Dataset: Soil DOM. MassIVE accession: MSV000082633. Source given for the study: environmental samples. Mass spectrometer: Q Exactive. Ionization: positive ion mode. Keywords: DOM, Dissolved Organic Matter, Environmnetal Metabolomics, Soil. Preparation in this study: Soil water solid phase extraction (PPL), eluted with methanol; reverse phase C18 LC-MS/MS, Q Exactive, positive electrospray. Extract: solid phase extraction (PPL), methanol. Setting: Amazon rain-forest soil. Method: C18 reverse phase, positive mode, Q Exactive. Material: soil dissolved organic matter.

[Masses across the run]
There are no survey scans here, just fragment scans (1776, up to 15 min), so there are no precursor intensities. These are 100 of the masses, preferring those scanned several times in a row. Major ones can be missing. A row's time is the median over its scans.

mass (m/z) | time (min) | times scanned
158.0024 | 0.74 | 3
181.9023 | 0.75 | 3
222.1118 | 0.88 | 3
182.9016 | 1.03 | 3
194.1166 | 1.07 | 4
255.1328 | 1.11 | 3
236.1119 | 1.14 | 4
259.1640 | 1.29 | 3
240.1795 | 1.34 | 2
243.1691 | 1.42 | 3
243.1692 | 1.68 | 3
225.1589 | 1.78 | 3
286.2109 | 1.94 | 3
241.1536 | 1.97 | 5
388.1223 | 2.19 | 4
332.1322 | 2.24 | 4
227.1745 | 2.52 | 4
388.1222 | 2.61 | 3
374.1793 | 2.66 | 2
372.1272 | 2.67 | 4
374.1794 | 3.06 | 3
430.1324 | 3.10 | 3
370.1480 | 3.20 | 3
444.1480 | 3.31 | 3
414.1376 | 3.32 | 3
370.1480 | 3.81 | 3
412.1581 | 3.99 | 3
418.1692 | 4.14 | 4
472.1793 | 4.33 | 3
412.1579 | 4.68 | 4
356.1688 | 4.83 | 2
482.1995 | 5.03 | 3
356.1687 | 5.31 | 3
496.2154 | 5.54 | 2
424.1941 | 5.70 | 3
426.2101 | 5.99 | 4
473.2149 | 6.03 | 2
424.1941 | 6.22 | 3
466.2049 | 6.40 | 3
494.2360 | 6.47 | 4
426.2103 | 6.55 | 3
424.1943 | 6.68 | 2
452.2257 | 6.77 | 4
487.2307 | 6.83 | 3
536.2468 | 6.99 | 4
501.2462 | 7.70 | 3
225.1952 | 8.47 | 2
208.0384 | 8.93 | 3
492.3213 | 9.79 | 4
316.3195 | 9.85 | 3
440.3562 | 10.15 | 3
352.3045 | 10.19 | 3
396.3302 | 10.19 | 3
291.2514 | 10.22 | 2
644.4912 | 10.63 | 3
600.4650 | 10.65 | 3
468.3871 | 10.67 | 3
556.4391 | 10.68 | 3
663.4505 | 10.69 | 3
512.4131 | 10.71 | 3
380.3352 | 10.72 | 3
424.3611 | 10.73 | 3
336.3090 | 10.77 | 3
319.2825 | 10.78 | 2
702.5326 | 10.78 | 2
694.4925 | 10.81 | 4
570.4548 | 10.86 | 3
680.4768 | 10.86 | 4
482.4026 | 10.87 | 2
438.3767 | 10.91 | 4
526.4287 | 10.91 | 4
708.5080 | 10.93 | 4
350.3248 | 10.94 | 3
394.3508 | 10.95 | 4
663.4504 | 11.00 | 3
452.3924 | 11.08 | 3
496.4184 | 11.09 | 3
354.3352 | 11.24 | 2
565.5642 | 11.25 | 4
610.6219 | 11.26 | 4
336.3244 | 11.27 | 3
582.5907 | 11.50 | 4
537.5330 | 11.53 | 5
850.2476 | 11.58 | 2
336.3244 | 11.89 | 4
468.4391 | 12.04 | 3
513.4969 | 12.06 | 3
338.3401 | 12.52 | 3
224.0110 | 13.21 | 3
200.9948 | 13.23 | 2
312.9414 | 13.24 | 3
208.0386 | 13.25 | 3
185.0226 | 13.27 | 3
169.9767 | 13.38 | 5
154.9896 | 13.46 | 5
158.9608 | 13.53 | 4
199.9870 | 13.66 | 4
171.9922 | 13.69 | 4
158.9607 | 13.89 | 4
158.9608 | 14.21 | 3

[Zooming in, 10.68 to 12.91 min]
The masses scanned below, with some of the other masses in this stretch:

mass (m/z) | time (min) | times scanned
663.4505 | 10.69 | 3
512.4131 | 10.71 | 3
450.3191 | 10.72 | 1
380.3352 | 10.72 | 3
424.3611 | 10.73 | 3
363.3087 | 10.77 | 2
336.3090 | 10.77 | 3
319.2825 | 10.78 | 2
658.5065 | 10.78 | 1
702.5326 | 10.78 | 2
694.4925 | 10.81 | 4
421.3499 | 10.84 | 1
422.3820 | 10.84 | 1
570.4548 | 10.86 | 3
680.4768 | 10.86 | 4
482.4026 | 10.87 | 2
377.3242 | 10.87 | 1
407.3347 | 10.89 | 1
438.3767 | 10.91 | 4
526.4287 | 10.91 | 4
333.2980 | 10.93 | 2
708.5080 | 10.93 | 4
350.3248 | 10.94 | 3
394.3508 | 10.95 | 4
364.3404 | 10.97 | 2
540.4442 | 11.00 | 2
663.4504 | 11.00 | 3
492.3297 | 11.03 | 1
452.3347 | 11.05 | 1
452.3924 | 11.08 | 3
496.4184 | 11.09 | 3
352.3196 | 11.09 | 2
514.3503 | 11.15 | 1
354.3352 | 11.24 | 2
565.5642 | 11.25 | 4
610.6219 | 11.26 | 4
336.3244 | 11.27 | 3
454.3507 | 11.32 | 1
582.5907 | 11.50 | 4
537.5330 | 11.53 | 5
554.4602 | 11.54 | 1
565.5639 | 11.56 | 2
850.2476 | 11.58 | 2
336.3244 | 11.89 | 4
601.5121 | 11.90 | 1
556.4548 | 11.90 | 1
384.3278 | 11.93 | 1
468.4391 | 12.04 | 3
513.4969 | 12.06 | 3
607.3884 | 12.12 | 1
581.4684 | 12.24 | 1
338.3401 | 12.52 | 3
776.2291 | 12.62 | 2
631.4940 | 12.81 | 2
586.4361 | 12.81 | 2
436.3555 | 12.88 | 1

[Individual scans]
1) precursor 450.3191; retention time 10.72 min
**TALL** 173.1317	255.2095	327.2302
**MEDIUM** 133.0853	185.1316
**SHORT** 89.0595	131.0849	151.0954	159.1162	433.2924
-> Composition C26H44NO5+; not identified further. Estimated probability 1.00.
Fragment ions: m/z 255.2095 C19H27+ | m/z 185.1316 C14H17+ | m/z 173.1317 C13H17+

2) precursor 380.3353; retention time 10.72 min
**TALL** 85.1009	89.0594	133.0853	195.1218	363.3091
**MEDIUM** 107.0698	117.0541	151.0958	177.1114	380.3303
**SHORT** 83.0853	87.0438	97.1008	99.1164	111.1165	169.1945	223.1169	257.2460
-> Likely 3,6,9,12-Tetraoxatetracosan-1-ol, CCCCCCCCCCCCOCCOCCOCCOCCO or a close isomer (C20H42O5, [M+NH4]+). Estimated probability 0.83.
Fragment ions: m/z 363.3091 C20H43O5+ (NH3 lost) | m/z 195.1218 C8H19O5+ | m/z 151.0958 C6H15O4+ | m/z 117.0541 C5H9O3+ | m/z 107.0698 C4H11O3+ | m/z 85.1009 C6H13+

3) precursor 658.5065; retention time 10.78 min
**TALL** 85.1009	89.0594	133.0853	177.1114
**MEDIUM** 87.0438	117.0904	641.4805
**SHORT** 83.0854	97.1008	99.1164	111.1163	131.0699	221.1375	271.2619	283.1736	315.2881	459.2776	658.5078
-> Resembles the [M+NH4]+ spectrum of Polidocanol (CCCCCCCCCCCCOCCOCCOCCOCCOCCOCCOCCOCCOCCO, m/z 600.4681); the precursor differs by +C3H6O. Likely C33H68O11, observed as [M+NH4]+. The link is tentative.
Fragment ions: m/z 658.5078 C33H72NO11+ (precursor) | m/z 641.4805 C33H69O11+ (NH3 lost) | m/z 315.2881 C19H39O3+ | m/z 283.1736 C12H27O7+ | m/z 271.2619 C17H35O2+ | m/z 221.1375 C10H21O5+ | m/z 177.1114 C8H17O4+ | m/z 133.0853 C6H13O3+ | m/z 131.0699 C6H11O3+ | m/z 117.0904 C6H13O2+ | m/z 111.1163 C8H15+ | m/z 99.1164 C7H15+ | m/z 97.1008 C7H13+ | m/z 89.0594 C4H9O2+ | m/z 87.0438 C4H7O2+ | m/z 85.1009 C6H13+ | m/z 83.0854 C6H11+

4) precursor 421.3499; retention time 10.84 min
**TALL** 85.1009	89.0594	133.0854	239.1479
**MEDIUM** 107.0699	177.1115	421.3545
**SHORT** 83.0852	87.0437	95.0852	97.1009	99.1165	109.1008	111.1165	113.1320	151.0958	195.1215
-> C23H49O6+; most likely C23H48O6 as [M+H]+. No structure assigned. Estimated probability 0.93.
Fragment ions: m/z 421.3545 C23H49O6+ (precursor) | m/z 239.1479 C10H23O6+ | m/z 151.0958 C6H15O4+ | m/z 109.1008 C8H13+ | m/z 107.0699 C4H11O3+ | m/z 85.1009 C6H13+ | m/z 83.0852 C6H11+
Possible structures for C23H48O6 [M+H]+ (probability): 0.46 2-[2-[2-[2-(2-tridecoxyethoxy)ethoxy]ethoxy]ethoxy]ethanol, CCCCCCCCCCCCCOCCOCCOCCOCCOCCO | 0.04 CC(C)CC(C)CC(C)CC(C)COCCOCCOCCOCCOCCO | 0.03 CC(C)CC(C)CCCC(C)CCOCCOCCOCCOCCOCCO | 0.47 something else

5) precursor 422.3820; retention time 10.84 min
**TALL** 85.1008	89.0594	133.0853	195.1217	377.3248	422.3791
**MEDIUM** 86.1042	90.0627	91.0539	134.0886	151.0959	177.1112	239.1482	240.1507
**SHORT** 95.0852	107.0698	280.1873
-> C23H52NO5+; most likely C23H48O5 as [M+NH4]+. No structure assigned. Estimated probability 0.95. Likely class: Organooxygen compounds.
Fragment ions: m/z 422.3791 C23H52NO5+ (precursor) | m/z 377.3248 C21H45O5+ (C2H7N lost) | m/z 195.1217 C8H19O5+ | m/z 151.0959 C6H15O4+ | m/z 91.0539 C7H7+ | m/z 85.1008 C6H13+
Possible structures for C23H48O5 [M+NH4]+ (probability): 0.45 2-[2-[2-(2-pentadecoxyethoxy)ethoxy]ethoxy]ethanol, CCCCCCCCCCCCCCCOCCOCCOCCOCCO | 0.03 CCCCCCCCCCCC(C)CCOCCOCCOCCOCCO (in silico) | 0.52 something else

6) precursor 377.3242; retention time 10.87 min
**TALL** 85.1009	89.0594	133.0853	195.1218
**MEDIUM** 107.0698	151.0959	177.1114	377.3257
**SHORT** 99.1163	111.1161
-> Composition C21H45O5+; not identified further. Estimated probability 1.00. Likely class: Organooxygen compounds.
Fragment ions: m/z 377.3257 C21H45O5+ (precursor) | m/z 195.1218 C8H19O5+ | m/z 151.0959 C6H15O4+ | m/z 107.0698 C4H11O3+ | m/z 85.1009 C6H13+

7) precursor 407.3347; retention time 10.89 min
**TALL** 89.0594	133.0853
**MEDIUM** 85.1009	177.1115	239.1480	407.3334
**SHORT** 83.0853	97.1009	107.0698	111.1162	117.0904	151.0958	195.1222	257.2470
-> C22H46O6, [M+H]+: Laureth-5 or an isomer (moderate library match). CCCCCCCCCCCCOCCOCCOCCOCCOCCO The spectrum does not place double bonds or branches.
Fragment ions: m/z 407.3334 C22H47O6+ (precursor) | m/z 239.1480 C10H23O6+ | m/z 195.1222 C8H19O5+ | m/z 151.0958 C6H15O4+ | m/z 117.0904 C6H13O2+ | m/z 111.1162 C8H15+ | m/z 97.1009 C7H13+ | m/z 85.1009 C6H13+ | m/z 83.0853 C6H11+

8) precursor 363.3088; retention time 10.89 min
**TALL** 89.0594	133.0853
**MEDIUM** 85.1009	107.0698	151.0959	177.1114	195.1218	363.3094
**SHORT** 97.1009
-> Elutes with scan 2, and together they fit one molecule, C20H42O5, as [M+NH4]+ there and [M+H]+ here. That would make the ion C20H43O5+.
Fragment ions: m/z 363.3094 C20H43O5+ (precursor) | m/z 195.1218 C8H19O5+ | m/z 151.0959 C6H15O4+ | m/z 107.0698 C4H11O3+ | m/z 85.1009 C6H13+

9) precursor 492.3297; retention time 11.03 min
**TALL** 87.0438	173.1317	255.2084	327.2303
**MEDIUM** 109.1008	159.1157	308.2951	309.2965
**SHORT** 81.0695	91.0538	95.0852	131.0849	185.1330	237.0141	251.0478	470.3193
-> C28H46NO6+; most likely C28H42O6 as [M+NH4]+. No structure assigned. Estimated probability 0.96.
Fragment ions: m/z 327.2303 C22H31O2+ | m/z 173.1317 C13H17+ | m/z 159.1157 C12H15+ | m/z 131.0849 C10H11+ | m/z 109.1008 C8H13+ | m/z 95.0852 C7H11+ | m/z 91.0538 C7H7+ | m/z 87.0438 C4H7O2+
Possible structures for C28H42O6 [M+NH4]+ (probability): 0.21 CC(=O)OCCOCCOCCOC(=O)C1(C)CCCC2(C)c3ccc(C(C)C)cc3CCC12 (in silico) | 0.79 something else

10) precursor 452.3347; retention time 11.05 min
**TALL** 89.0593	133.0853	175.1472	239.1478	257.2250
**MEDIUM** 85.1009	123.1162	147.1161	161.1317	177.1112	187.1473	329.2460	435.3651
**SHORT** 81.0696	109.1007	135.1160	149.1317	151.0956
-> C26H46NO5+; most likely C26H42O5 as [M+NH4]+. No structure assigned. Estimated probability 0.93.
Fragment ions: m/z 257.2250 C19H29+ | m/z 187.1473 C14H19+ | m/z 175.1472 C13H19+ | m/z 161.1317 C12H17+ | m/z 147.1161 C11H15+ | m/z 135.1160 C10H15+ | m/z 123.1162 C9H15+ | m/z 109.1007 C8H13+ | m/z 85.1009 C6H13+
Possible structures for C26H42O5 [M+NH4]+ (probability): 0.39 CC(C)C1=CC2=C(CC1)C1(C)CCCC(C)(C(=O)OCCOCCOCCO)C1CC2 | 0.17 C=CC1(C)CCC2C(=CCC3C(C)(C(=O)OCCOCCOCCO)CCCC23C)C1 | 0.44 something else

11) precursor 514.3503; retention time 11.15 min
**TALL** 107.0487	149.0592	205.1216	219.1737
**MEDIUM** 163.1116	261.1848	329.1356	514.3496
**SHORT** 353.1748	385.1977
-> Composition C31H48NO5+; not identified further. Estimated probability 0.95.
Fragment ions: m/z 514.3496 C31H48NO5+ (precursor) | m/z 329.1356 C19H21O5+ | m/z 261.1848 C17H25O2+ | m/z 219.1737 C15H23O+ | m/z 205.1216 C13H17O2+ | m/z 163.1116 C11H15O+ | m/z 149.0592 C9H9O2+ | m/z 107.0487 C7H7O+

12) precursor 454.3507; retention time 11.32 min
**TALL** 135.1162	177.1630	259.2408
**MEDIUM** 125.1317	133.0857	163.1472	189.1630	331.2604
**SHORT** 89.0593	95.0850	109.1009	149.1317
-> C26H48NO5+; most likely C26H44O5 as [M+NH4]+. No structure assigned. Estimated probability 0.96.
Fragment ions: m/z 259.2408 C19H31+ | m/z 189.1630 C14H21+ | m/z 177.1630 C13H21+ | m/z 163.1472 C12H19+ | m/z 149.1317 C11H17+ | m/z 135.1162 C10H15+ | m/z 125.1317 C9H17+ | m/z 109.1009 C8H13+
Possible structures for C26H44O5 [M+NH4]+ (probability): 0.12 CC(C)C1=CC2CCC3C(C)(C(=O)OCCOCCOCCO)CCCC3(C)C2CC1 (in silico) | 0.88 something else

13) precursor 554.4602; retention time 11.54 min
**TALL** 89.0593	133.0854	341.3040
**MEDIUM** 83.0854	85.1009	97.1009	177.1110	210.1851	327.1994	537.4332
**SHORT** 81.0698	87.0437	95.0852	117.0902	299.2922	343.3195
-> C29H64NO8+; most likely C29H60O8 as [M+NH4]+. No structure assigned. Estimated probability 0.97. Likely class: Organooxygen compounds.
Fragment ions: m/z 537.4332 C29H61O8+ (NH3 lost) | m/z 327.1994 C14H31O8+ | m/z 210.1851 C13H24NO+ | m/z 97.1009 C7H13+ | m/z 85.1009 C6H13+ | m/z 83.0854 C6H11+
Possible structures for C29H60O8 [M+NH4]+ (probability): 0.48 CCCCCCCCCCCCCCCOCCOCCOCCOCCOCCOCCOCCO | 0.52 something else

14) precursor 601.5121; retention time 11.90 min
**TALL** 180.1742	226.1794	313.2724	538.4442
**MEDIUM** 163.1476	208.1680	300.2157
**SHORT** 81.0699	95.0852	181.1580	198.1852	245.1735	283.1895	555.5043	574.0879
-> Composition C34H69N2O6+; not identified further. Estimated probability 0.95.
Fragment ions: m/z 538.4442 C32H60NO5+ | m/z 313.2724 C19H37O3+ | m/z 300.2157 C16H30NO4+ | m/z 226.1794 C13H24NO2+ | m/z 208.1680 C13H22NO+ | m/z 180.1742 C12H22N+ | m/z 163.1476 C12H19+

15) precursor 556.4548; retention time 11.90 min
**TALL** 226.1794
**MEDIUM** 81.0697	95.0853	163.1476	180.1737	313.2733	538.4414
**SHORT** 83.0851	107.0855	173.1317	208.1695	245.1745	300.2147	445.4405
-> C32H62NO6+; most likely C32H61NO6 as [M+H]+. No structure assigned. Estimated probability 0.99.
Fragment ions: m/z 313.2733 C19H37O3+ | m/z 226.1794 C13H24NO2+ | m/z 180.1737 C12H22N+ | m/z 163.1476 C12H19+ | m/z 95.0853 C7H11+ | m/z 81.0697 C6H9+
Possible structures for C32H61NO6 [M+H]+ (probability): 0.10 CCCCCCCCCCCCCCCC(=O)OC(CO)COC(=O)CCCCCCCCCCCC(N)=O (in silico) | 0.90 something else

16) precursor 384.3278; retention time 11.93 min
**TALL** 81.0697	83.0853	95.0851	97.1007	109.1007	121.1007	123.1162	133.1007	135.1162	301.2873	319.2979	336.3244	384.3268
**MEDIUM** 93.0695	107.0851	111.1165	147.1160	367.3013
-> C23H46NOS+; most likely C23H45NOS as [M+H]+. No structure assigned. Estimated probability 0.85.
Fragment ions: m/z 384.3268 C23H46NOS+ (precursor) | m/z 367.3013 C23H43OS+ (NH3 lost) | m/z 336.3244 C22H42NO+ (CH4S lost) | m/z 319.2979 C22H39O+ | m/z 301.2873 C22H37+ | m/z 147.1160 C11H15+ | m/z 135.1162 C10H15+ | m/z 133.1007 C10H13+ | m/z 123.1162 C9H15+ | m/z 121.1007 C9H13+ | m/z 111.1165 C8H15+ | m/z 109.1007 C8H13+ | m/z 107.0851 C8H11+ | m/z 97.1007 C7H13+ | m/z 95.0851 C7H11+ | m/z 93.0695 C7H9+ | m/z 83.0853 C6H11+ | m/z 81.0697 C6H9+

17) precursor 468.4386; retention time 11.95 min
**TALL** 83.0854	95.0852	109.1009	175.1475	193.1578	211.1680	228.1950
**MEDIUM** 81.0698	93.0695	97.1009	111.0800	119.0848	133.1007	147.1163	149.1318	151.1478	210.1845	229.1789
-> Tentative composition C29H58NO3+. The call may need more than this one scan. Estimated probability 0.75.
Fragment ions: m/z 229.1789 C13H25O3+ | m/z 228.1950 C13H26NO2+ | m/z 211.1680 C13H23O2+ | m/z 210.1845 C13H24NO+ | m/z 193.1578 C13H21O+ | m/z 175.1475 C13H19+ | m/z 151.1478 C11H19+ | m/z 149.1318 C11H17+ | m/z 147.1163 C11H15+ | m/z 133.1007 C10H13+ | m/z 119.0848 C9H11+ | m/z 111.0800 C7H11O+ | m/z 109.1009 C8H13+ | m/z 97.1009 C7H13+ | m/z 95.0852 C7H11+ | m/z 93.0695 C7H9+ | m/z 83.0854 C6H11+ | m/z 81.0698 C6H9+
Possible structures for C29H57NO3 [M+H]+ (probability): 0.35 CCCCCCCCCCCCCCCCCC(=O)OCCN1C(C)(C)CC(O)CC1(C)C | 0.65 something else

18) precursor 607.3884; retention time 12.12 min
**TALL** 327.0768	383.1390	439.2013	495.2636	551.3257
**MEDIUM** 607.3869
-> C38H56O4P+; most likely C38H55O4P as [M+H]+. No structure assigned. Estimated probability 0.97.
Fragment ions: m/z 607.3869 C38H56O4P+ (precursor) | m/z 551.3257 C34H48O4P+ (C4H8 lost) | m/z 495.2636 C30H40O4P+ | m/z 439.2013 C26H32O4P+ | m/z 383.1390 C22H24O4P+ | m/z 327.0768 C18H16O4P+
Possible structures for C38H55O4P [M+H]+ (probability): 0.15 CC(C)(C)c1ccc(OP(=O)(Oc2ccc(C(C)(C)C)cc2C(C)(C)C)Oc2ccc(C(C)(C)C)cc2C(C)(C)C)cc1 (in silico) | 0.14 (2-tert-butylphenyl) bis(2,4-ditert-butylphenyl) phosphate, CC(C)(C)c1ccc(OP(=O)(Oc2ccccc2C(C)(C)C)Oc2ccc(C(C)(C)C)cc2C(C)(C)C)c(C(C)(C)C)c1 | 0.71 something else

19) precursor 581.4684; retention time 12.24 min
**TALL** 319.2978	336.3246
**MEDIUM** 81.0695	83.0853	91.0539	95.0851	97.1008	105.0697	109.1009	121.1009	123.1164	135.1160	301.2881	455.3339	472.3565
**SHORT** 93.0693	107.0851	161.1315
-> Precursor ion composition C34H65N2O3S+; no structure assigned.
Fragment ions: m/z 336.3246 C22H42NO+ | m/z 319.2978 C22H39O+ | m/z 301.2881 C22H37+ | m/z 135.1160 C10H15+ | m/z 123.1164 C9H15+ | m/z 121.1009 C9H13+ | m/z 109.1009 C8H13+ | m/z 107.0851 C8H11+ | m/z 105.0697 C8H9+ | m/z 97.1008 C7H13+ | m/z 95.0851 C7H11+ | m/z 91.0539 C7H7+ | m/z 83.0853 C6H11+ | m/z 81.0695 C6H9+

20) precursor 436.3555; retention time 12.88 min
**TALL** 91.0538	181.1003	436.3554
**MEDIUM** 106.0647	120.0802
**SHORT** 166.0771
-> Composition C30H46NO+; not identified further. Estimated probability 1.00.
Fragment ions: m/z 436.3554 C30H46NO+ (precursor) | m/z 181.1003 C14H13+ | m/z 120.0802 C8H10N+ | m/z 106.0647 C7H8N+ | m/z 91.0538 C7H7+

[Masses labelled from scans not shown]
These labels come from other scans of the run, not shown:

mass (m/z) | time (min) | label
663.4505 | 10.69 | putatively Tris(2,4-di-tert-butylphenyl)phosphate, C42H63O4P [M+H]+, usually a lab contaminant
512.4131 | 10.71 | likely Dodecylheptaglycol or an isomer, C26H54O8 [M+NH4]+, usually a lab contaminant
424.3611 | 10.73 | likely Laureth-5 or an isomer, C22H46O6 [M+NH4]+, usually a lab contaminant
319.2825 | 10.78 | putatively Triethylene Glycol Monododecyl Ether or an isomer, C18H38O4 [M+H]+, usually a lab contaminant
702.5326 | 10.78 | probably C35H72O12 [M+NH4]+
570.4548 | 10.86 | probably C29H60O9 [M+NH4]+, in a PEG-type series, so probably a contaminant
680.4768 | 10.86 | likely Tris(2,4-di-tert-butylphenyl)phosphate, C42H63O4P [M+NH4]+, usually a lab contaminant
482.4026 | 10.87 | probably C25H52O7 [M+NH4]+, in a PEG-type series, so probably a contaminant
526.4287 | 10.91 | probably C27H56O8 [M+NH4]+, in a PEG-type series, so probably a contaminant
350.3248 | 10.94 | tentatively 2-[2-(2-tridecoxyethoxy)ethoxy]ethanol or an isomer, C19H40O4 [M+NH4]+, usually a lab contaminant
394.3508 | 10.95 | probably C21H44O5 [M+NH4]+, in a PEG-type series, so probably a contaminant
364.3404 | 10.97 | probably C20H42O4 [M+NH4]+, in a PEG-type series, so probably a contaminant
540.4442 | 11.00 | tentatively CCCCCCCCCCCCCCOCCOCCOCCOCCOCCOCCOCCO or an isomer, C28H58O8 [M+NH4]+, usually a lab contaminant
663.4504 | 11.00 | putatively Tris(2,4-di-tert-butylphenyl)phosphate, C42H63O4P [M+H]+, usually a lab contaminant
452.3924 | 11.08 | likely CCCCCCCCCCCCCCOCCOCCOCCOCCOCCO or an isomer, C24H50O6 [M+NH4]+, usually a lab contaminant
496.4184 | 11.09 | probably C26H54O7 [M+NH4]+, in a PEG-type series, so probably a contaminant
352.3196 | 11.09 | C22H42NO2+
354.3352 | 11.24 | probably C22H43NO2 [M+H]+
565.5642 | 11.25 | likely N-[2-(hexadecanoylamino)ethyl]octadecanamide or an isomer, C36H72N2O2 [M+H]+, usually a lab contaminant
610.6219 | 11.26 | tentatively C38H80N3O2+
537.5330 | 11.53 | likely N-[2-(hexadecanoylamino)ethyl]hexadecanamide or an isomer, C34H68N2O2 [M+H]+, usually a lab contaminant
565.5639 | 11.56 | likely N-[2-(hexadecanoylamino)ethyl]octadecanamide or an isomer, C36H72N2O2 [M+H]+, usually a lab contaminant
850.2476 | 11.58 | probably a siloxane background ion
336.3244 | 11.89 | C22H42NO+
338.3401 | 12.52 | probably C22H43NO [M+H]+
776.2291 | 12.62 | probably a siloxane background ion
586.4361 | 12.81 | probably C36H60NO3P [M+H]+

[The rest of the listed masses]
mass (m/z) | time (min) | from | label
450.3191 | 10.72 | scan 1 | C26H44NO5+
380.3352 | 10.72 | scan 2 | likely 3,6,9,12-Tetraoxatetracosan-1-ol or an isomer, C20H42O5 [M+NH4]+, usually a lab contaminant
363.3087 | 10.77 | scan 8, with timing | probably [M+H]+ of the molecule that gives 380.3352 (likely 3,6,9,12-Tetraoxatetracosan-1-ol or an isomer), usually a lab contaminant
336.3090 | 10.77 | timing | probably [M+NH4]+ of the molecule that gives 319.2825 (putatively Triethylene Glycol Monododecyl Ether or an isomer), usually a lab contaminant
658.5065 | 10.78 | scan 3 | probably C33H68O11 [M+NH4]+
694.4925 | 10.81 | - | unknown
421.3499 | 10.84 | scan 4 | probably C23H48O6 [M+H]+
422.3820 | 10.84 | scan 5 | probably C23H48O5 [M+NH4]+
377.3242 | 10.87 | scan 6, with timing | probably [M+H]+ of the molecule that gives 394.3508 (C21H44O5), in a PEG-type series, so probably a contaminant
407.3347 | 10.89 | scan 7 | tentatively Laureth-5 or an isomer, C22H46O6 [M+H]+, usually a lab contaminant
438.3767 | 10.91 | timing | probably [M+NH4]+ of the molecule that gives 421.3499 (C23H48O6)
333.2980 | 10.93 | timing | probably [M+H]+ of the molecule that gives 350.3248 (tentatively 2-[2-(2-tridecoxyethoxy)ethoxy]ethanol or an isomer), usually a lab contaminant
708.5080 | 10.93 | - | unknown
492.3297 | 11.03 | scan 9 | probably C28H42O6 [M+NH4]+
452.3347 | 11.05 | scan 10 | probably C26H42O5 [M+NH4]+
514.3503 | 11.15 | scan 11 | C31H48NO5+
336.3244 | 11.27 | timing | probably [M+H-H2O]+ of the molecule that gives 354.3352 (C22H43NO2)
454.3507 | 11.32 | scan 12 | probably C26H44O5 [M+NH4]+
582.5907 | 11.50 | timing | probably [M+NH4]+ of the molecule that gives 565.5639 (likely N-[2-(hexadecanoylamino)ethyl]octadecanamide or an isomer), usually a lab contaminant
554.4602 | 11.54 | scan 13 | probably C29H60O8 [M+NH4]+, in a PEG-type series, so probably a contaminant
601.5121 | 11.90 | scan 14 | C34H69N2O6+
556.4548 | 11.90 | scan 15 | probably C32H61NO6 [M+H]+
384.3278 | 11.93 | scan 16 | probably C23H45NOS [M+H]+
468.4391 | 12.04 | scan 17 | tentatively C29H58NO3+
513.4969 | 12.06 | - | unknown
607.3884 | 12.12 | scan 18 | probably C38H55O4P [M+H]+
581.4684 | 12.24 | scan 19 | C34H65N2O3S+
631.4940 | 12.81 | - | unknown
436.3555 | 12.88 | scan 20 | C30H46NO+

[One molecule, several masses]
- At 10.72 min, 2 masses probably come from one molecule, likely 3,6,9,12-Tetraoxatetracosan-1-ol or an isomer (C20H42O5), usually a lab contaminant: 380.3352 [M+NH4]+ and 363.3087 [M+H]+.
- At 10.78 min, 2 masses probably come from one molecule, putatively Triethylene Glycol Monododecyl Ether or an isomer (C18H38O4), usually a lab contaminant: 319.2825 [M+H]+ and 336.3090 [M+NH4]+.
- At 10.84 min, 2 masses probably come from one molecule, C23H48O6: 421.3499 [M+H]+ and 438.3767 [M+NH4]+.
- At 10.94 min, 2 masses probably come from one molecule, tentatively 2-[2-(2-tridecoxyethoxy)ethoxy]ethanol or an isomer (C19H40O4), usually a lab contaminant: 350.3248 [M+NH4]+ and 333.2980 [M+H]+.
- At 10.95 min, 2 masses probably come from one molecule, C21H44O5, in a PEG-type series, so probably a contaminant: 394.3508 [M+NH4]+ and 377.3242 [M+H]+.
- At 11.24 min, 2 masses probably come from one molecule, C22H43NO2: 354.3352 [M+H]+ and 336.3244 [M+H-H2O]+.
- At 11.56 min, 2 masses probably come from one molecule, likely N-[2-(hexadecanoylamino)ethyl]octadecanamide or an isomer (C36H72N2O2), usually a lab contaminant: 565.5639 [M+H]+ and 582.5907 [M+NH4]+.